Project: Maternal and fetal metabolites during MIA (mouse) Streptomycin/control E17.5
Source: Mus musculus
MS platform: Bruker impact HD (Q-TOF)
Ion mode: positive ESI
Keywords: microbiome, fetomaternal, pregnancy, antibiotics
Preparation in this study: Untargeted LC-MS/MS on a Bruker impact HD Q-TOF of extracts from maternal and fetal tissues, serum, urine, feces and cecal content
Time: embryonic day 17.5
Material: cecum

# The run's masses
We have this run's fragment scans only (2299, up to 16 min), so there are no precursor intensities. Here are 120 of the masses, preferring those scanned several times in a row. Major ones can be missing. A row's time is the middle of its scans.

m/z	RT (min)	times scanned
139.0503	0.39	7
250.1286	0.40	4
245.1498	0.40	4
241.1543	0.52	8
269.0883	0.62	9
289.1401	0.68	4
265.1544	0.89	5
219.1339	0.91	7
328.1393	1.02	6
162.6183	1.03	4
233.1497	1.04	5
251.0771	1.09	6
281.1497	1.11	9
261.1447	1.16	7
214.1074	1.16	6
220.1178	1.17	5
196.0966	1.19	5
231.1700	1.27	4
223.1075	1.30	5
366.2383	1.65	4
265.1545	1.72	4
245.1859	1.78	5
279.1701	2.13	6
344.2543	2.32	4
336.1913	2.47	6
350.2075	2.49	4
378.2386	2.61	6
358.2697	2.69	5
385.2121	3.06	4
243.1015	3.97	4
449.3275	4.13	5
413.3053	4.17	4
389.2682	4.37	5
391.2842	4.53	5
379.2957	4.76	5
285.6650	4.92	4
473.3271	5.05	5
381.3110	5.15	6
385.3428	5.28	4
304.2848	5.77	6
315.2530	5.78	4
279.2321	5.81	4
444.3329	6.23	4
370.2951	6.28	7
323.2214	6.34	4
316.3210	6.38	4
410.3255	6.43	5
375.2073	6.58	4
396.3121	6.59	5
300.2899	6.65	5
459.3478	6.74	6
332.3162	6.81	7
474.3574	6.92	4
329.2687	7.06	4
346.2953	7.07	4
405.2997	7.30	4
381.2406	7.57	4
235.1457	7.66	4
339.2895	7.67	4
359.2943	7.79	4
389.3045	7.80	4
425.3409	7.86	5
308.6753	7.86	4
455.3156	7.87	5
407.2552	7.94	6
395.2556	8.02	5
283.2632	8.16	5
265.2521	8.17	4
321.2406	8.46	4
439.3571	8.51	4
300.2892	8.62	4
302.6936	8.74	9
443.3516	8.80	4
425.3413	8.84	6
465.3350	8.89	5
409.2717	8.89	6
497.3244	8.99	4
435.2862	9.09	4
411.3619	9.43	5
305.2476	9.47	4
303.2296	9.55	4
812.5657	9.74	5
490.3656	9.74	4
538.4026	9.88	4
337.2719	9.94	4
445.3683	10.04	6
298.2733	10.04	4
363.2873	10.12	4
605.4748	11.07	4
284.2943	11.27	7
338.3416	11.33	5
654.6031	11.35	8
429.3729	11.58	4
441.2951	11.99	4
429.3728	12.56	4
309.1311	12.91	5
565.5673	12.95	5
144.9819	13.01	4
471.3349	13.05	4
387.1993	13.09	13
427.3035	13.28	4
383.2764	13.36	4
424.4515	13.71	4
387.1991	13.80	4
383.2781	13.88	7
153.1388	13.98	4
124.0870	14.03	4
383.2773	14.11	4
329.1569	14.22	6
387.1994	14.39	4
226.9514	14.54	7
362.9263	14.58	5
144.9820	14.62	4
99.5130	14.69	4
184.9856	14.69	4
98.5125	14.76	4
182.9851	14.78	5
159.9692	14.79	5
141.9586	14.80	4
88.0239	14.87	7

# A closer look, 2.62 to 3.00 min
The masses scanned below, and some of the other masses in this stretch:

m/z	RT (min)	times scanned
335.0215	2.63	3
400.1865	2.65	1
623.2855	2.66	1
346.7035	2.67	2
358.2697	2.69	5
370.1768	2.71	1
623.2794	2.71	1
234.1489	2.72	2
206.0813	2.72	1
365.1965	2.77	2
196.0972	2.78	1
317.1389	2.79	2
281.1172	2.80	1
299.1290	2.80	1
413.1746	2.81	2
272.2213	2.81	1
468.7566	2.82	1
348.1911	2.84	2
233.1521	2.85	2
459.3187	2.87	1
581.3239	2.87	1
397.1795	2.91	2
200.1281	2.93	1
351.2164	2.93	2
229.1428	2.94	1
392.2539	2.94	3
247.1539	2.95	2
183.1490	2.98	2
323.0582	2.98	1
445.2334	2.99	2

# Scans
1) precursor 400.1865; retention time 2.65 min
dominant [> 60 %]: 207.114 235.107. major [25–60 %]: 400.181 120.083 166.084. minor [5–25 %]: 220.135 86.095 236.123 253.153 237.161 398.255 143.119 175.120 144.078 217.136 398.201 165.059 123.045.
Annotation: Ion formula probably C21H26N3O5+. (p = 0.58).
Peak formulas, by exact mass:
86.095 C5H12N+
123.045 C7H7O2+
143.119 C7H15N2O+
144.078 C5H10N3O2+
207.114 C11H15N2O2+
235.107 C12H15N2O3+
236.123 C8H18N3O5+
237.161 C13H21N2O2+
253.153 C13H21N2O3+
Chance of each structure for C21H25N3O5 [M+H]+:
Ser-Phe-Phe, NC(CO)C(=O)NC(Cc1ccccc1)C(=O)NC(Cc1ccccc1)C(=O)O (0.29)
Ala-Tyr-Phe, CC(N)C(=O)NC(Cc1ccc(O)cc1)C(=O)NC(Cc1ccccc1)C(=O)O (0.11)
Phe-Ser-Phe, NC(Cc1ccccc1)C(=O)NC(CO)C(=O)NC(Cc1ccccc1)C(=O)O (0.07)
something else (0.53)

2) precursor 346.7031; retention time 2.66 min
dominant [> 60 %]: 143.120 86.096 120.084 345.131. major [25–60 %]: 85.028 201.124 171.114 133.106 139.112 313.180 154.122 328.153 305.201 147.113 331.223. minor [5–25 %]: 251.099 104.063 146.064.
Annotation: By mass alone: 139.112 C9H15O+, 86.096 C5H12N+, 85.028 C4H5O2+. Possible markers: 86.096 (leucine or isoleucine immonium). No confident formula. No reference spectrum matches.

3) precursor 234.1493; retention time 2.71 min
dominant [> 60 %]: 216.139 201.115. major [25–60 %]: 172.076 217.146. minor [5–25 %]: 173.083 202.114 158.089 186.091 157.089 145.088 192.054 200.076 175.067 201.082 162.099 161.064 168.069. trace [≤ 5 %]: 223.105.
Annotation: Composition C14H20NO2+; not identified further. (p = 1.00).
Peak formulas, by exact mass:
172.076 C11H10NO+
186.091 C12H12NO+
216.139 C14H18NO+ (loss of H2O)

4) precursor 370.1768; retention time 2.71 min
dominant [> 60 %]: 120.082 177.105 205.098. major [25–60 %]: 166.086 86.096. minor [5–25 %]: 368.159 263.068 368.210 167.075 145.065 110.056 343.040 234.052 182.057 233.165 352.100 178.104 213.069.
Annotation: Composition C20H24N3O4+; not identified further.

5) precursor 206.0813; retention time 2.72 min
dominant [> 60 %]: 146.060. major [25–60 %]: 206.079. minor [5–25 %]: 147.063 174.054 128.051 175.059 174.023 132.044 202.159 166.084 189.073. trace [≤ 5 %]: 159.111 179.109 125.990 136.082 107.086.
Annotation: Losses from the precursor: CH4O to 174.054, C2H4O2 to 146.060. Formula candidates: C11H12NO3+, score 0.85. Top candidate: [M+H]+ of C11H11NO3. Under C11H12NO3+: peaks explained: 174.054 C10H8NO2+, 146.060 C9H8NO+, 132.044 C8H6NO+, 128.051 C9H6N+. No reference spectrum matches.

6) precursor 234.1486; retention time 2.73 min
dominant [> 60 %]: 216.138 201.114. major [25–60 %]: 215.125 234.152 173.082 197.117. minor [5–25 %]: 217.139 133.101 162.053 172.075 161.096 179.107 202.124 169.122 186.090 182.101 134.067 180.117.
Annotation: Composition C14H20NO2+; not identified further. (p = 0.99).
Peak formulas, by exact mass:
133.101 C10H13+
161.096 C11H13O+ (loss of C3H7NO)
169.122 C10H17O2+ (loss of C4H3N)
172.075 C11H10NO+
179.107 C11H15O2+ (loss of C3H5N)
202.124 C13H16NO+ (loss of CH4O)
216.138 C14H18NO+ (loss of H2O)

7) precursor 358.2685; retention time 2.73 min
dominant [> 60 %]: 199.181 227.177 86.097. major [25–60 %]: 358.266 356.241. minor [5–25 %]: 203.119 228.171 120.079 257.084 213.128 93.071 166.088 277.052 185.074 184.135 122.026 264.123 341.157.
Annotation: Ion C18H36N3O4+, likely [M+H]+ of C18H35N3O4; structure open. A better scan would help confirm this. (p = 0.90).
Peak formulas, by exact mass:
86.097 C5H12N+
93.071 C7H9+
199.181 C11H23N2O+
227.177 C12H23N2O2+
228.171 C11H22N3O2+
Chance of each structure for C18H35N3O4 [M+H]+:
Leu-leu-leu, CC(C)CC(N)C(=O)NC(CC(C)C)C(=O)NC(CC(C)C)C(=O)O (0.11)
Ile-Ile-Ile, CCC(C)C(N)C(=O)NC(C(=O)NC(C(=O)O)C(C)CC)C(C)CC (0.03)
Ile-Leu-Leu, CCC(C)C(N)C(=O)NC(CC(C)C)C(=O)NC(CC(C)C)C(=O)O (0.03)
something else (0.83)

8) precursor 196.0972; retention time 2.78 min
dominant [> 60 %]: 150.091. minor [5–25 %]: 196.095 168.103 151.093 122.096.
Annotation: Losses from the precursor: CO to 168.103, CH2O2 to 150.091. Formula candidates: C10H14NO3+, score 0.94. Top candidate: [M+H]+ of C10H13NO3. Under C10H14NO3+: peaks explained: 168.103 C9H14NO2+, 150.091 C9H12NO+, 122.096 C8H12N+. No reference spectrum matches.

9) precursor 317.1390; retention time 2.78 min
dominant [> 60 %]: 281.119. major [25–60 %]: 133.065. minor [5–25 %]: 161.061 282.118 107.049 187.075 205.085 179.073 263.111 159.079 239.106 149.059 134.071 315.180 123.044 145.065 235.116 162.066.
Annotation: Ion C18H21O5+, likely [M+H]+ of C18H20O5; structure open. (p = 0.96).
Peak formulas, by exact mass:
107.049 C7H7O+
123.044 C7H7O2+
133.065 C9H9O+
145.065 C10H9O+
149.059 C9H9O2+
161.061 C10H9O2+
187.075 C12H11O2+
205.085 C12H13O3+
239.106 C16H15O2+ (loss of C2H6O3)
281.119 C18H17O3+ (loss of 2 H2O)

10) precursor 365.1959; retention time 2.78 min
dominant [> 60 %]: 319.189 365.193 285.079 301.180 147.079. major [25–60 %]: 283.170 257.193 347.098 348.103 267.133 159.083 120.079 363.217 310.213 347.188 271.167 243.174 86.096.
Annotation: Losses from the precursor: CH2O2 to 319.189, CH2O2 + H2O to 301.180. By mass alone: 86.096 C5H12N+. Possible markers: 86.096 (leucine or isoleucine immonium). No confident formula. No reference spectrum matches.

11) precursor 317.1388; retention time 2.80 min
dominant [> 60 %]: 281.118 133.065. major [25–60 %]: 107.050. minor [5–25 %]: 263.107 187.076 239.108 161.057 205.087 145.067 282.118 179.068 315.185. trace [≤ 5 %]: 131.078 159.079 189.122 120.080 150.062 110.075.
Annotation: Ion C18H21O5+, likely [M+H]+ of C18H20O5; structure open. (p = 0.97).
Peak formulas, by exact mass:
107.050 C7H7O+
133.065 C9H9O+
187.076 C12H11O2+
205.087 C12H13O3+
239.108 C16H15O2+ (loss of C2H6O3)
263.107 C18H15O2+ (loss of 3 H2O)
281.118 C18H17O3+ (loss of 2 H2O)

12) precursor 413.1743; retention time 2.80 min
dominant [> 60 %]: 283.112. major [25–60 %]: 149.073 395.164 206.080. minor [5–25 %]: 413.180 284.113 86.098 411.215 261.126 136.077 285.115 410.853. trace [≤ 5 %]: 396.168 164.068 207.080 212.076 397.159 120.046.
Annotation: Ion C19H29N2O6S+, likely [M+H]+ of C19H28N2O6S; structure open. (p = 0.94).
Peak formulas, by exact mass:
86.098 C5H12N+
149.073 C5H13N2OS+
206.080 C11H12NO3+
212.076 C10H14NO2S+
283.112 C13H19N2O3S+
395.164 C19H27N2O5S+ (loss of H2O)
Chance of each structure for C19H28N2O6S [M+H]+:
CC(C)(CO)C(O)C(=O)NCCC(=O)NCCSC(=O)Cc1ccc(O)cc1 (in silico) (0.19)
something else (0.81)

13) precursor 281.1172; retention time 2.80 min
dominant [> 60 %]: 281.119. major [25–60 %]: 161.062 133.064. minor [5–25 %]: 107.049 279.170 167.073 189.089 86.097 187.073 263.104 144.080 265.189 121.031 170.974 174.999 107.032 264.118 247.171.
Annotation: By mass alone: 86.097 C5H12N+. Possible markers: 86.097 (leucine or isoleucine immonium). Formula candidates: C10H21N2O5S+, score 0.15. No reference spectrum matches.

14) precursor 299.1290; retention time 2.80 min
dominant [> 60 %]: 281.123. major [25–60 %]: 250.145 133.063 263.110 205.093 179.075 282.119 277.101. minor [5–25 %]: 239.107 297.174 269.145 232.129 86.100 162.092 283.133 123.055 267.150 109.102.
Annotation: Ion formula probably C18H19O4+. Much of the strong signal is not assigned to this ion.

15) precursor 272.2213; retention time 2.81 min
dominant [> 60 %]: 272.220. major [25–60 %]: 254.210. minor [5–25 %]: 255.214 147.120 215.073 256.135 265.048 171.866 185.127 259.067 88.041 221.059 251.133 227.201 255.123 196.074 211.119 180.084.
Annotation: Ion formula probably C15H30NO3+.

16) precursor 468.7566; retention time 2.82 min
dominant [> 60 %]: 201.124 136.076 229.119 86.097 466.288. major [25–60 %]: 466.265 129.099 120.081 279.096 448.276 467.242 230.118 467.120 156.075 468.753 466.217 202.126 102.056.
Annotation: By mass alone: 120.081 C8H10N+, 102.056 C4H8NO2+, 86.097 C5H12N+. Possible markers: 120.081 (phenylalanine immonium), 86.097 (leucine or isoleucine immonium). No confident formula. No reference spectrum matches.

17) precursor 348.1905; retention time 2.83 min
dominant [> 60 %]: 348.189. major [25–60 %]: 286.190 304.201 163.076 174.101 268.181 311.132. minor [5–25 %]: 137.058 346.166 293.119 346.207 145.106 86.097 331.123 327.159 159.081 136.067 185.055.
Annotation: Losses from the precursor: CO2 to 304.201. By mass alone: 86.097 C5H12N+. Possible markers: 86.097 (leucine or isoleucine immonium). Formula candidates: C18H26N3O4+, score 0.33. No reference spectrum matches.

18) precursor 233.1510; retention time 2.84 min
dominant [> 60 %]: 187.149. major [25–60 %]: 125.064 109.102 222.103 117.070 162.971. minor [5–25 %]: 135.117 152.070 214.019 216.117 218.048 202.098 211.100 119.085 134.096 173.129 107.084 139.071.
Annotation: Losses from the precursor: C2H4O2 to 173.129. By mass alone: 135.117 C10H15+, 109.102 C8H13+. No confident formula. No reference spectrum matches.

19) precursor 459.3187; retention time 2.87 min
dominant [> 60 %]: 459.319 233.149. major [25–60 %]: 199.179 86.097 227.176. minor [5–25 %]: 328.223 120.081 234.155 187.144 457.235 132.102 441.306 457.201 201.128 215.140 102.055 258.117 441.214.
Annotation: Ion C22H43N4O6+, likely [M+H]+ of C22H42N4O6; structure open. (p = 0.91).
Peak formulas, by exact mass:
86.097 C5H12N+
102.055 C4H8NO2+
120.081 C8H10N+
132.102 C6H14NO2+
187.144 C9H19N2O2+
199.179 C11H23N2O+
201.128 C14H17O+
215.140 C10H19N2O3+
227.176 C12H23N2O2+
233.149 C10H21N2O4+
328.223 C16H30N3O4+
441.306 C22H41N4O5+ (loss of H2O)
459.319 C22H43N4O6+ (precursor)

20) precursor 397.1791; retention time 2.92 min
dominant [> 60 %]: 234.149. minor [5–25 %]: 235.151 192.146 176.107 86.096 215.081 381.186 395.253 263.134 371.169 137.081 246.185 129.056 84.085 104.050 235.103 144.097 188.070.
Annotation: Ion formula probably C19H29N2O5S+. (p = 0.79). Likely class: Carboxylic acids and derivatives. A better scan would help confirm this.
Peak formulas, by exact mass:
86.096 C5H12N+
104.050 C7H6N+
129.056 C6H9O3+
137.081 C5H13O4+
176.107 C11H14NO+
188.070 C11H10NO2+
215.081 C12H11N2O2+
234.149 C14H20NO2+
246.185 C16H24NO+

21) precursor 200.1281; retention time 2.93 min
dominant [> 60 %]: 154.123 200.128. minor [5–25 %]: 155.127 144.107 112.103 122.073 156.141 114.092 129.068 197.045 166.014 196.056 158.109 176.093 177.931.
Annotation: Ion C10H18NO3+, likely [M+H]+ of C10H17NO3; structure open. (p = 0.72).
Peak formulas, by exact mass:
114.092 C6H12NO+ (loss of C4H6O2)
154.123 C9H16NO+ (loss of CH2O2)
200.128 C10H18NO3+ (precursor)

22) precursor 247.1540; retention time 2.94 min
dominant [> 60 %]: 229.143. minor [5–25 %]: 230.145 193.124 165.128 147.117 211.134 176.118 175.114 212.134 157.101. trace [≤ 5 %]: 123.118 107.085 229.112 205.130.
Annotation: Ion C12H23O5+, likely [M+H]+ of C12H22O5; structure open. (p = 0.96).
Peak formulas, by exact mass:
107.085 C8H11+
123.118 C9H15+
147.117 C11H15+
157.101 C12H13+
165.128 C11H17O+
193.124 C12H17O2+ (loss of 3 H2O)
211.134 C12H19O3+ (loss of 2 H2O)
229.143 C12H21O4+ (loss of H2O)

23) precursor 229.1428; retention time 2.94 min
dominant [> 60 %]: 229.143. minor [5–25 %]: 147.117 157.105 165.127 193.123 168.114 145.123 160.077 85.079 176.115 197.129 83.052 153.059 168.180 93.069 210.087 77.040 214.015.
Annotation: Ion formula probably C12H21O4+.

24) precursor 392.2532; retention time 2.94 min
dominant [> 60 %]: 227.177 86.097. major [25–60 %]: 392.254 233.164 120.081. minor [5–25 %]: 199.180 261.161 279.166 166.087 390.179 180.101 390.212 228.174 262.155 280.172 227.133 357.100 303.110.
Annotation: Ion formula probably C21H34N3O4+. (p = 0.58).
Peak formulas, by exact mass:
86.097 C5H12N+
120.081 C8H10N+
166.087 C9H12NO2+
180.101 C10H14NO2+
199.180 C11H23N2O+
227.177 C12H23N2O2+
228.174 C16H22N+
233.164 C14H21N2O+
261.161 C15H21N2O2+
262.155 C14H20N3O2+
392.254 C21H34N3O4+ (precursor)
Chance of each structure for C21H33N3O4 [M+H]+:
Leu-Leu-Phe, CC(C)CC(N)C(=O)NC(CC(C)C)C(=O)NC(Cc1ccccc1)C(=O)O (0.14)
Ile-Leu-Phe, CCC(C)C(N)C(=O)NC(CC(C)C)C(=O)NC(Cc1ccccc1)C(=O)O (0.07)
CCCCC(N)C(=O)NC(CC(C)C)C(=O)NC(Cc1ccccc1)C(=O)O (0.06)
Leu-Ile-Phe, CCC(C)C(NC(=O)C(N)CC(C)C)C(=O)NC(Cc1ccccc1)C(=O)O (0.05)
Leu-Phe-Leu, CC(C)CC(N)C(=O)NC(Cc1ccccc1)C(=O)NC(CC(C)C)C(=O)O (0.05)
something else (0.63)

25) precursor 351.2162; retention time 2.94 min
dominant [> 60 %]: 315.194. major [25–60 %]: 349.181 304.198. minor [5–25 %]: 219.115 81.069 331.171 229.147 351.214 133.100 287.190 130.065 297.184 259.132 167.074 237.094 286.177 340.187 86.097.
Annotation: Losses from the precursor: 2 H2O to 315.194, 3 H2O to 297.184. By mass alone: 130.065 C9H8N+, 86.097 C5H12N+. Possible markers: 130.065 (indole methylene). No confident formula. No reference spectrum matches.

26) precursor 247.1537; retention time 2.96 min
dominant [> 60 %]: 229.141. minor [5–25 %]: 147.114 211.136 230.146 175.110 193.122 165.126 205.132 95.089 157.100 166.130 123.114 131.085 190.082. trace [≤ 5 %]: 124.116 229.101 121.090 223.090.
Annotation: Ion formula probably C12H23O5+. A better scan would help confirm this.

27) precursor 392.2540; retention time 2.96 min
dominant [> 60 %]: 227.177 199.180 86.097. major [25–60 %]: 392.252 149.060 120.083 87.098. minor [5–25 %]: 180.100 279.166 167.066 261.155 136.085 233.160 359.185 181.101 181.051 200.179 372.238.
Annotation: Ion formula probably C21H34N3O4+. (p = 0.58).
Peak formulas, by exact mass:
86.097 C5H12N+
149.060 C9H9O2+
181.051 C9H9O4+
181.101 C14H13+
199.180 C11H23N2O+
227.177 C12H23N2O2+
392.252 C21H34N3O4+ (precursor)
Chance of each structure for C21H33N3O4 [M+H]+:
Leu-Leu-Phe, CC(C)CC(N)C(=O)NC(CC(C)C)C(=O)NC(Cc1ccccc1)C(=O)O (0.14)
Ile-Leu-Phe, CCC(C)C(N)C(=O)NC(CC(C)C)C(=O)NC(Cc1ccccc1)C(=O)O (0.06)
Leu-Ile-Phe, CCC(C)C(NC(=O)C(N)CC(C)C)C(=O)NC(Cc1ccccc1)C(=O)O (0.05)
CCCCC(N)C(=O)NC(CC(C)C)C(=O)NC(Cc1ccccc1)C(=O)O (0.05)
Ile-Ile-Phe, CCC(C)C(N)C(=O)NC(C(=O)NC(Cc1ccccc1)C(=O)O)C(C)CC (0.04)
something else (0.66)

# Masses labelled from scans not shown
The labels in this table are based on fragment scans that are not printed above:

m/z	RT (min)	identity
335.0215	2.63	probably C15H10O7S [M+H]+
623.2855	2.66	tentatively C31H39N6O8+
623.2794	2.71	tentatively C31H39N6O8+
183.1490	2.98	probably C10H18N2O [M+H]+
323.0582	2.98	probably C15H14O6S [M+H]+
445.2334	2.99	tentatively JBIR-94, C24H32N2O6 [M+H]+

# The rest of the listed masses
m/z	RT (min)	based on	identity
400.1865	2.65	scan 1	tentatively C21H26N3O5+
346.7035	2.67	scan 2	unknown
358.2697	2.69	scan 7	probably C18H35N3O4 [M+H]+
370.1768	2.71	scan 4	probably C20H24N3O4+
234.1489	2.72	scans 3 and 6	C14H20NO2+
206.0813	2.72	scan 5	unknown
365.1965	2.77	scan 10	unknown
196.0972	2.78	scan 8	unknown
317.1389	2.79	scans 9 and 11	probably C18H20O5 [M+H]+
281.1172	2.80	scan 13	unknown
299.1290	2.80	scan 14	tentatively C18H19O4+ (the spectrum may be mixed)
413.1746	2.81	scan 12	probably C19H28N2O6S [M+H]+
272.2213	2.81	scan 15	tentatively C15H30NO3+
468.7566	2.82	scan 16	unknown
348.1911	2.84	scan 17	unknown
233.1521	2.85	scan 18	unknown
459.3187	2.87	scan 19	probably C22H42N4O6 [M+H]+
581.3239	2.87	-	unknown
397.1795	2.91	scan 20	tentatively C19H29N2O5S+
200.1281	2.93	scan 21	probably C10H17NO3 [M+H]+
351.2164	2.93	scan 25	unknown
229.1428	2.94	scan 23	tentatively C12H21O4+
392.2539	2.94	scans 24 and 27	tentatively C21H34N3O4+
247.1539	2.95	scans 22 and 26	probably C12H22O5 [M+H]+